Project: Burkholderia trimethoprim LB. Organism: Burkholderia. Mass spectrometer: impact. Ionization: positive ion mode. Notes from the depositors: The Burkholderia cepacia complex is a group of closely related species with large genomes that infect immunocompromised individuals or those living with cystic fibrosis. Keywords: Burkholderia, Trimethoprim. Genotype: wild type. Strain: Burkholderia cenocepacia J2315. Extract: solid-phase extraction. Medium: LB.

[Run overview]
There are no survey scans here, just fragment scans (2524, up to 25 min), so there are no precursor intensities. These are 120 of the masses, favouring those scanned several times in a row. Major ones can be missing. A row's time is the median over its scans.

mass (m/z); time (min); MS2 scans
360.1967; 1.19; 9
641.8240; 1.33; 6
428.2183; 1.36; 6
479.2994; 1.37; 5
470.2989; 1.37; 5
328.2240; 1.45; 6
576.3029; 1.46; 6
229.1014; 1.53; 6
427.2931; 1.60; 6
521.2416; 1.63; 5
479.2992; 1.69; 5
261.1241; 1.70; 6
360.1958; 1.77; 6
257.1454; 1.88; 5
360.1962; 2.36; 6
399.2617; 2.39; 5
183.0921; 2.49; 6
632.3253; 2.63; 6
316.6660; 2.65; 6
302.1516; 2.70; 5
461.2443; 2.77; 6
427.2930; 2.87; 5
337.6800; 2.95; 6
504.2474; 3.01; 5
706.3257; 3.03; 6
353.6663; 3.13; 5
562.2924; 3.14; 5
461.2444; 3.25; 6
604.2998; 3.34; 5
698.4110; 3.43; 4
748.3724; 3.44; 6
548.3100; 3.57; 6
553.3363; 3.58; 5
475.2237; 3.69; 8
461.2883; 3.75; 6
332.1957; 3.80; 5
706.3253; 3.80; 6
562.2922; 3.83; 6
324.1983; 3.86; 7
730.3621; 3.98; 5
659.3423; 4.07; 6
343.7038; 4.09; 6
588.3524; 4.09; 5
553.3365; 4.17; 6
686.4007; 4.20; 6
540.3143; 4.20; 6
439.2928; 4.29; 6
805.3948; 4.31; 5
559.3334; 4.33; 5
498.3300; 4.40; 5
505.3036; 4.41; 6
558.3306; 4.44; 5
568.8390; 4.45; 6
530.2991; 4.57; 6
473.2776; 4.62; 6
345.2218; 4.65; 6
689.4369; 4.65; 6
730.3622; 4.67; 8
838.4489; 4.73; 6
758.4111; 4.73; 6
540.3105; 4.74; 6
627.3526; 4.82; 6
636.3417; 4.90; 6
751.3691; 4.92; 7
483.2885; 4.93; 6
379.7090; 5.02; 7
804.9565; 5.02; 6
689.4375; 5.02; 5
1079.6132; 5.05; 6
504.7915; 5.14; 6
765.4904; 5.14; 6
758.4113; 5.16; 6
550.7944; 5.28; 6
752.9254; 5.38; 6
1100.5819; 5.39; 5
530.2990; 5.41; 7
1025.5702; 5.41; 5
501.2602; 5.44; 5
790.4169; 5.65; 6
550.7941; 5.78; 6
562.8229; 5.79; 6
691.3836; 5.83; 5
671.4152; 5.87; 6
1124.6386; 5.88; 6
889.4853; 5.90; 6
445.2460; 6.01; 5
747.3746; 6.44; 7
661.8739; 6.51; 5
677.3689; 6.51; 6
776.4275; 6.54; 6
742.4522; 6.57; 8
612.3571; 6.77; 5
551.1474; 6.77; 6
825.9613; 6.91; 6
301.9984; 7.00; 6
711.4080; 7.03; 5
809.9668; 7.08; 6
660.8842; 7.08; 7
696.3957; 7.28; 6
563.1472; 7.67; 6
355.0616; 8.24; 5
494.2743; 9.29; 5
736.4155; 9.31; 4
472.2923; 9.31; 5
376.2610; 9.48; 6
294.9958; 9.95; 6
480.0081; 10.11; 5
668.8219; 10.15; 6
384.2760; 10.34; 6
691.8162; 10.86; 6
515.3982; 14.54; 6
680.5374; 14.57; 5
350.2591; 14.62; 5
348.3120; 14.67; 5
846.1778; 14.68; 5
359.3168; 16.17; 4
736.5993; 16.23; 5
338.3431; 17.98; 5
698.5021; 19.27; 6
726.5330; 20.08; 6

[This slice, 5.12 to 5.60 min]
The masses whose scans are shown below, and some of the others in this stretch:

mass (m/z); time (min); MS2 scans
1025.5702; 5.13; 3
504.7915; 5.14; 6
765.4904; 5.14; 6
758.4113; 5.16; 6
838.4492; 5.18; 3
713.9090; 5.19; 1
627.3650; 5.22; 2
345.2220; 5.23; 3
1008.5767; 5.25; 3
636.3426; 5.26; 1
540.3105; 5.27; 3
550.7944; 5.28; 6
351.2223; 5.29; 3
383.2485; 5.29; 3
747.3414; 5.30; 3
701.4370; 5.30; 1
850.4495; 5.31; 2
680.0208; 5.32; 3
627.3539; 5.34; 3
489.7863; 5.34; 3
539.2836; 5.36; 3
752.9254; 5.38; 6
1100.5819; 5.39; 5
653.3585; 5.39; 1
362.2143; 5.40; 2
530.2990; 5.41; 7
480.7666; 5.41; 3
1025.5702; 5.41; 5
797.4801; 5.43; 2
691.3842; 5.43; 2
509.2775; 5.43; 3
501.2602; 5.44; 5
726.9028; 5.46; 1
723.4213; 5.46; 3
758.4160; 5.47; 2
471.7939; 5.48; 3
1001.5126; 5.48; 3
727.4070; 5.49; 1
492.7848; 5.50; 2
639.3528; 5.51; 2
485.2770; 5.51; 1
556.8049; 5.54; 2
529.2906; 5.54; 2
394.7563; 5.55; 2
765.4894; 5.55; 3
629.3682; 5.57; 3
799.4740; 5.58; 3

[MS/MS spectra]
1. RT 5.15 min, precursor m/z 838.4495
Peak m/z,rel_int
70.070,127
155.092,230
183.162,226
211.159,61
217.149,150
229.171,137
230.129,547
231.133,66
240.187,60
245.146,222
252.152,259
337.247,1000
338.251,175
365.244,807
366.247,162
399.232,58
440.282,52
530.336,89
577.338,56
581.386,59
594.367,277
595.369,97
Likely formula C41H59N9O10 ([M+H]+, ion C41H60N9O10+). A better scan would help confirm this.
Assigned peaks:
- 229.171 C15H21N2+
- 230.129 C13H16N3O+
- 252.152 C18H20O+•
- 337.247 C15H29N8O+
- 365.244 C20H33N2O4+
- 440.282 C28H34N5+
Chance of each structure for C41H59N9O10 [M+H]+:
- CCC(C)C(NC(=O)C1CCCN1C(=O)CNC(=O)C1CCCN1C(=O)C(Cc1ccccc1)NC(=O)C1CCCN1)C(=O)N1CCCC1C(=O)NC(CC(N)=O)C(=O)O 42%
- CC(C)CC(NC(=O)C1CCCN1C(=O)CNC(=O)C1CCCN1C(=O)C(Cc1ccccc1)NC(=O)C1CCCN1)C(=O)N1CCCC1C(=O)NC(CC(N)=O)C(=O)O (in silico) 4%
- none of these 54%

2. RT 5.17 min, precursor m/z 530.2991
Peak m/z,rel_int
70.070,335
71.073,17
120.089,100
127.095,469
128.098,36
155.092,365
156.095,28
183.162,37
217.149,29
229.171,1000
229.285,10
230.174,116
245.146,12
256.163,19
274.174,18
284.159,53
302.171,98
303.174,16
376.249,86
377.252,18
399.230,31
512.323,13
Composition C27H40N5O6+; not identified further. A better scan would help confirm this.

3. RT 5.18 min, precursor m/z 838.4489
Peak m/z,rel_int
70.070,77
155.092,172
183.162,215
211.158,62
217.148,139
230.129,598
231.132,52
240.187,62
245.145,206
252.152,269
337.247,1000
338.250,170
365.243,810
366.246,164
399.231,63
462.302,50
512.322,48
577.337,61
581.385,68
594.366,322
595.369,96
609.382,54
Likely formula C41H59N9O10 ([M+H]+, ion C41H60N9O10+). A better scan would help confirm this.
Assigned peaks:
- 155.092 C6H11N4O+
- 183.162 C9H19N4+
- 230.129 C13H16N3O+
- 252.152 C18H20O+•
- 399.231 C24H27N6+
Chance of each structure for C41H59N9O10 [M+H]+:
- CCC(C)C(NC(=O)C1CCCN1C(=O)CNC(=O)C1CCCN1C(=O)C(Cc1ccccc1)NC(=O)C1CCCN1)C(=O)N1CCCC1C(=O)NC(CC(N)=O)C(=O)O 42%
- CC(C)CC(NC(=O)C1CCCN1C(=O)CNC(=O)C1CCCN1C(=O)C(Cc1ccccc1)NC(=O)C1CCCN1)C(=O)N1CCCC1C(=O)NC(CC(N)=O)C(=O)O (in silico) 4%
- none of these 54%

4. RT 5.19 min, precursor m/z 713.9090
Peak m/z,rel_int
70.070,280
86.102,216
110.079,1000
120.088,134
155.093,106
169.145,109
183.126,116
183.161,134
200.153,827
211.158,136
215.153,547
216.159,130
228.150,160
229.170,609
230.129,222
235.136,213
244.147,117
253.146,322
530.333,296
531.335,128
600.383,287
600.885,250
Small ions: 169.145 C8H17N4+, 155.093 C6H11N4O+. Formula: undetermined. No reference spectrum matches.

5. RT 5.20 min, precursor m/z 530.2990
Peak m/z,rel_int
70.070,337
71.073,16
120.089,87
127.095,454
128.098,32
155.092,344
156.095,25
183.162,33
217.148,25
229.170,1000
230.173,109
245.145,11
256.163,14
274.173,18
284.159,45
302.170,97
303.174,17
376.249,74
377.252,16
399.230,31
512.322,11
Composition C27H40N5O6+; not identified further. A better scan would help confirm this.

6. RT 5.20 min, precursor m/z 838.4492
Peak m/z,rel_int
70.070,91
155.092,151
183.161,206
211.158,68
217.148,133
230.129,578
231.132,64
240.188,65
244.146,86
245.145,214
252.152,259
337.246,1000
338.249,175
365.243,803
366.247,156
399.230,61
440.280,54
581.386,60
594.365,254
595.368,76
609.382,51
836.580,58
Likely formula C41H59N9O10 ([M+H]+, ion C41H60N9O10+). A better scan would help confirm this.
Assigned peaks:
- 183.161 C9H19N4+
- 230.129 C13H16N3O+
- 244.146 C14H18N3O+
- 252.152 C18H20O+•
- 440.280 C27H38NO4+
- 594.365 C32H52NO9+
Chance of each structure for C41H59N9O10 [M+H]+:
- CCC(C)C(NC(=O)C1CCCN1C(=O)CNC(=O)C1CCCN1C(=O)C(Cc1ccccc1)NC(=O)C1CCCN1)C(=O)N1CCCC1C(=O)NC(CC(N)=O)C(=O)O 42%
- CC(C)CC(NC(=O)C1CCCN1C(=O)CNC(=O)C1CCCN1C(=O)C(Cc1ccccc1)NC(=O)C1CCCN1)C(=O)N1CCCC1C(=O)NC(CC(N)=O)C(=O)O (in silico) 4%
- none of these 54%

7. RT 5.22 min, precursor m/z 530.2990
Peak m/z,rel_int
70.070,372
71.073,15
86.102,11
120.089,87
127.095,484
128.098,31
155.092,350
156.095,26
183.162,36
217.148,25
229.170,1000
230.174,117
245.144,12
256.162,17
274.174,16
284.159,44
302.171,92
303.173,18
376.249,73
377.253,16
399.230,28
Composition C27H40N5O6+; not identified further. A better scan would help confirm this.

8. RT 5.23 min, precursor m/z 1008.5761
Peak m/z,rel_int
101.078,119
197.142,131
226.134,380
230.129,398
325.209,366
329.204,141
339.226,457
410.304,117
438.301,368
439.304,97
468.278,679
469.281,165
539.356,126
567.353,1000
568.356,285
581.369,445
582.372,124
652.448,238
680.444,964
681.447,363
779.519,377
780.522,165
Tentatively CCC(C)C(NC(=O)C(CCC(=O)O)NC(=O)C(CC(C)C)NC(=O)C(CCC(N)=O)NC(=O)C1CCCN1C(=O)C(N)C(C)C)C(=O)NC(C(=O)N1CCCC1C(=O)NC(CC(N)=O)C(=O)O)C(C)C or a related isomer (C46H77N11O14, [M+H]+). A better scan would help confirm this.
Assigned peaks:
- 226.134 C14H16N3+
- 230.129 C13H16N3O+
- 339.226 C14H27N8O2+
- 410.304 C23H36N7+
- 438.301 C28H40NO3+
- 581.369 C29H45N10O3+
- 652.448 C26H58N11O8+
Chance of each structure for C46H77N11O14 [M+H]+:
- CCC(C)C(NC(=O)C(CCC(=O)O)NC(=O)C(CC(C)C)NC(=O)C(CCC(N)=O)NC(=O)C1CCCN1C(=O)C(N)C(C)C)C(=O)NC(C(=O)N1CCCC1C(=O)NC(CC(N)=O)C(=O)O)C(C)C 19%
- none of these 81%

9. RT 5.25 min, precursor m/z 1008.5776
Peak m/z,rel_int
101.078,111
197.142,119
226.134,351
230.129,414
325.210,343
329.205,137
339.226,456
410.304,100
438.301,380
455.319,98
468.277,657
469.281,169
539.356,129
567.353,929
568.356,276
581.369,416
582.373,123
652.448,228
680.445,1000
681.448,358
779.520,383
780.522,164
Likely formula C46H77N11O14 ([M+H]+, ion C46H78N11O14+). A better scan would help confirm this.
Assigned peaks:
- 226.134 C14H16N3+
- 230.129 C13H16N3O+
- 339.226 C14H27N8O2+
- 410.304 C23H36N7+
- 438.301 C28H40NO3+
- 468.277 C29H34N5O+
- 581.369 C29H45N10O3+
- 652.448 C26H58N11O8+
Chance of each structure for C46H77N11O14 [M+H]+:
- CCC(C)C(NC(=O)C(CCC(=O)O)NC(=O)C(CC(C)C)NC(=O)C(CCC(N)=O)NC(=O)C1CCCN1C(=O)C(N)C(C)C)C(=O)NC(C(=O)N1CCCC1C(=O)NC(CC(N)=O)C(=O)O)C(C)C 19%
- none of these 81%

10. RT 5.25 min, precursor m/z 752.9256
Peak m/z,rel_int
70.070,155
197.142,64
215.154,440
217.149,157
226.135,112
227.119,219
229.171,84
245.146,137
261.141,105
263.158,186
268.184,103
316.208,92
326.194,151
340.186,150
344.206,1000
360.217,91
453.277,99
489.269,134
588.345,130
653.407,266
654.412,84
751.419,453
Formula: undetermined. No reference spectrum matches.

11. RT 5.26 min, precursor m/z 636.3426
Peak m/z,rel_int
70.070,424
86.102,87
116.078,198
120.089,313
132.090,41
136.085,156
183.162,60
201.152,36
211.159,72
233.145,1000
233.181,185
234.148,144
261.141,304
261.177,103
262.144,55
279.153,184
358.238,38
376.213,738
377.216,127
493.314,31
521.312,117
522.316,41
Best ion formula, uncertain: C34H46N5O7+. A better scan would help confirm this.

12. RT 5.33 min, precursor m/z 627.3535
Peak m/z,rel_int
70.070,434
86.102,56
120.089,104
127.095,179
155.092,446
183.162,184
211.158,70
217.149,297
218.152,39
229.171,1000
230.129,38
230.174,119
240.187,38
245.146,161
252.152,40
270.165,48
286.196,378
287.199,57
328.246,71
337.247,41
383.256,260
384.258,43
Best ion formula, uncertain: C32H47N6O7+. A better scan would help confirm this.

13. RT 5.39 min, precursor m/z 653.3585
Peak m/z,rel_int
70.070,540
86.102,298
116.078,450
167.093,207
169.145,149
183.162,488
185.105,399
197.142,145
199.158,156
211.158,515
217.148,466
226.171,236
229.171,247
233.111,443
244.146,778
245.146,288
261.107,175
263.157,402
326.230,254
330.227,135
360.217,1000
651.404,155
Small ions: 169.145 C8H17N4+, 167.093 C7H11N4O+. Formula: undetermined. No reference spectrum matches.

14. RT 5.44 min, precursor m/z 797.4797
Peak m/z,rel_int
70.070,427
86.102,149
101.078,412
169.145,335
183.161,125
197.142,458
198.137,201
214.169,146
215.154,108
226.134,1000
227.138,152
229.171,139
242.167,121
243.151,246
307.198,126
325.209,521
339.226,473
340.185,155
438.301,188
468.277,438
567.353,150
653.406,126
Best ion formula, uncertain: C37H65N8O11+. A better scan would help confirm this.
Assigned peaks:
- 169.145 C8H17N4+
- 183.161 C9H19N4+
- 226.134 C14H16N3+
- 229.171 C15H21N2+
- 242.167 C15H20N3+
- 307.198 C12H27N4O5+
- 325.209 C12H29N4O6+
- 339.226 C14H27N8O2+
- 438.301 C28H40NO3+
- 653.406 C35H53N6O6+

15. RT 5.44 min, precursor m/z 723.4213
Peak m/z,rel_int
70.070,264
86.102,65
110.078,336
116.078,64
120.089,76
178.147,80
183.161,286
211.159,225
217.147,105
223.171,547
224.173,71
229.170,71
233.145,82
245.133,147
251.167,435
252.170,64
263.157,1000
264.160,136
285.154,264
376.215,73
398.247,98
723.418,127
Composition C37H55N8O7+; not identified further. A better scan would help confirm this.

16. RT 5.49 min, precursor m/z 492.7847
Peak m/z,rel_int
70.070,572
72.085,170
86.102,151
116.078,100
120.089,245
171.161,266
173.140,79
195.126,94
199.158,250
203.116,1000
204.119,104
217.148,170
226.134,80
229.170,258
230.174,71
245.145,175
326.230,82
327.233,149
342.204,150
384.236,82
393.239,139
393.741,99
Small ions: 173.140 C7H17N4O+, 171.161 C8H19N4+. Formula: undetermined. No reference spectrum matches.

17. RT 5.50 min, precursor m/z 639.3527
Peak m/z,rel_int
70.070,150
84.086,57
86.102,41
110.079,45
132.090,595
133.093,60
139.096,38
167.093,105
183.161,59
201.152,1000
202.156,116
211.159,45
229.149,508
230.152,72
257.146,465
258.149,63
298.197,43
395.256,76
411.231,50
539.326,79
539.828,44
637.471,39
Best ion formula, uncertain: C33H47N6O7+. A better scan would help confirm this.
Assigned peaks:
- 167.093 C7H11N4O+
- 183.161 C9H19N4+
- 201.152 C14H19N+•
- 257.146 C7H21N4O6+

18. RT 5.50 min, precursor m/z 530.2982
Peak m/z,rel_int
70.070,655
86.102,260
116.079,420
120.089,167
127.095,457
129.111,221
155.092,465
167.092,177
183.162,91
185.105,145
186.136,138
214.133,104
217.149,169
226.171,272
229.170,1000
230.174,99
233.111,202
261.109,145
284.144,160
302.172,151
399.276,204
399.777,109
Composition C27H40N5O6+; not identified further. A better scan would help confirm this.

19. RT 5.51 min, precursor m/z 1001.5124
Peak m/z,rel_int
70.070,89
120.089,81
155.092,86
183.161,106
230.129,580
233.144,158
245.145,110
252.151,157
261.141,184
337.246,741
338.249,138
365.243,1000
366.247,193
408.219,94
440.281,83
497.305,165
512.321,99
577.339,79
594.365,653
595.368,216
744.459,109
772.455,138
Likely formula C50H68N10O12 ([M+H]+, ion C50H69N10O12+). Class: Carboxylic acids and derivatives. A better scan would help confirm this.
Assigned peaks:
- 183.161 C9H19N4+
- 230.129 C13H16N3O+
- 252.151 C18H20O+•
- 365.243 C18H31N5O3+•
- 512.321 C23H42N7O6+
Chance of each structure for C50H68N10O12 [M+H]+:
- CCC(C)C(NC(=O)C1CCCN1C(=O)CNC(=O)C1CCCN1C(=O)C(Cc1ccccc1)NC(=O)C1CCCN1C(=O)C(N)Cc1ccc(O)cc1)C(=O)N1CCCC1C(=O)NC(CC(N)=O)C(=O)O 31%
- none of these 69%

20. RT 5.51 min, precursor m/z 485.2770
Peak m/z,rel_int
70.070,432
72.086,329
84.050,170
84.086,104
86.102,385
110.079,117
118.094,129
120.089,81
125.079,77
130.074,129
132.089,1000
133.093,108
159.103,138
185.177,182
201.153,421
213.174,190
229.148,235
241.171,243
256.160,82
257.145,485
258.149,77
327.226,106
Best ion formula, uncertain: C26H37N4O5+.

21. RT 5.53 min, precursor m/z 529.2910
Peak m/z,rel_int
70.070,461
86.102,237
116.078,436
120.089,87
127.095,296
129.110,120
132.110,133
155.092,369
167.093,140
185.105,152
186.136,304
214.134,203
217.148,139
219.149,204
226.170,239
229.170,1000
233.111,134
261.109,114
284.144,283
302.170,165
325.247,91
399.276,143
Small ions: 167.093 C7H11N4O+. Formula: undetermined. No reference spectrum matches.

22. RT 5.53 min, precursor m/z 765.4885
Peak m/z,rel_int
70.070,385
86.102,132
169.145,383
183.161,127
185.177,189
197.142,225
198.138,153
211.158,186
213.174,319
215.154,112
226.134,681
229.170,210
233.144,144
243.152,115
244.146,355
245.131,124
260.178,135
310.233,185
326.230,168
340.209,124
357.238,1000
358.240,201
Likely formula C37H64N8O9 ([M+H]+, ion C37H65N8O9+). A better scan would help confirm this.
Assigned peaks:
- 169.145 C8H17N4+
- 183.161 C9H19N4+
- 185.177 C9H21N4+
- 226.134 C14H16N3+
- 229.170 C15H21N2+
- 244.146 C14H18N3O+
- 260.178 C17H24O2+•
- 326.230 C13H32N3O6+

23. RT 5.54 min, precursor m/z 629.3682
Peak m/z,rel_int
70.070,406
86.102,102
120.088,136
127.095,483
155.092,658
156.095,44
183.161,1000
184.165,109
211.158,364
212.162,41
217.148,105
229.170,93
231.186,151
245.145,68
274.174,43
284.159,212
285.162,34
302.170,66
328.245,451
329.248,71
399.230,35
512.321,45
Composition C32H49N6O7+; not identified further. A better scan would help confirm this.

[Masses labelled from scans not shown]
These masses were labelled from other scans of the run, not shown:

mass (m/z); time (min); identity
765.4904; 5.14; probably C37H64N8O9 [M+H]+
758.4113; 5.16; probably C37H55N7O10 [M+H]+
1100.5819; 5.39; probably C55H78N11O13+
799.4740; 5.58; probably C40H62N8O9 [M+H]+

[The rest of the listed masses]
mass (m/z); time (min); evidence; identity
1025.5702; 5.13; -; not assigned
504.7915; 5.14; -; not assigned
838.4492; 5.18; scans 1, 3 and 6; probably C41H59N9O10 [M+H]+
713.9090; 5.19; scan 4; not assigned
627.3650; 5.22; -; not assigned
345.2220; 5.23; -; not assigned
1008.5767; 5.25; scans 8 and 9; tentatively CCC(C)C(NC(=O)C(CCC(=O)O)NC(=O)C(CC(C)C)NC(=O)C(CCC(N)=O)NC(=O)C1CCCN1C(=O)C(N)C(C)C)C(=O)NC(C(=O)N1CCCC1C(=O)NC(CC(N)=O)C(=O)O)C(C)C or an isomer, C46H77N11O14 [M+H]+
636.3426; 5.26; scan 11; tentatively C34H46N5O7+
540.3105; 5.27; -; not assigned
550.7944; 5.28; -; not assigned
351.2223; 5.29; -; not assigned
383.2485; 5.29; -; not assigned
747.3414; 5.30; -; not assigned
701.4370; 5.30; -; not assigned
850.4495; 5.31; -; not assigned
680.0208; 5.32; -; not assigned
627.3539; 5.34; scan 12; tentatively C32H47N6O7+
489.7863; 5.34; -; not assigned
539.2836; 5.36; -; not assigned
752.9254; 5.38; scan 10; not assigned
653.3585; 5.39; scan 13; not assigned
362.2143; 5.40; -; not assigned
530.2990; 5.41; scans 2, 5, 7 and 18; probably C27H40N5O6+
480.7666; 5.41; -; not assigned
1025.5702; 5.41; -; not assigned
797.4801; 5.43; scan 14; tentatively C37H65N8O11+
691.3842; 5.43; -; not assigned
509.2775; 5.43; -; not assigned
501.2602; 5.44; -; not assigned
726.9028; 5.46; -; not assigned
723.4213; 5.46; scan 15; probably C37H55N8O7+
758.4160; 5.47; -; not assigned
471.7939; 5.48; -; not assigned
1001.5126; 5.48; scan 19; probably C50H68N10O12 [M+H]+
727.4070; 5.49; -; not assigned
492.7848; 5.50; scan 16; not assigned
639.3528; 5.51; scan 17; tentatively C33H47N6O7+
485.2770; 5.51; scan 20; tentatively C26H37N4O5+
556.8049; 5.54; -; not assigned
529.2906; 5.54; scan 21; not assigned
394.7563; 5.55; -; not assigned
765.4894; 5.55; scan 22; probably C37H64N8O9 [M+H]+
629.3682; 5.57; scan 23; probably C32H49N6O7+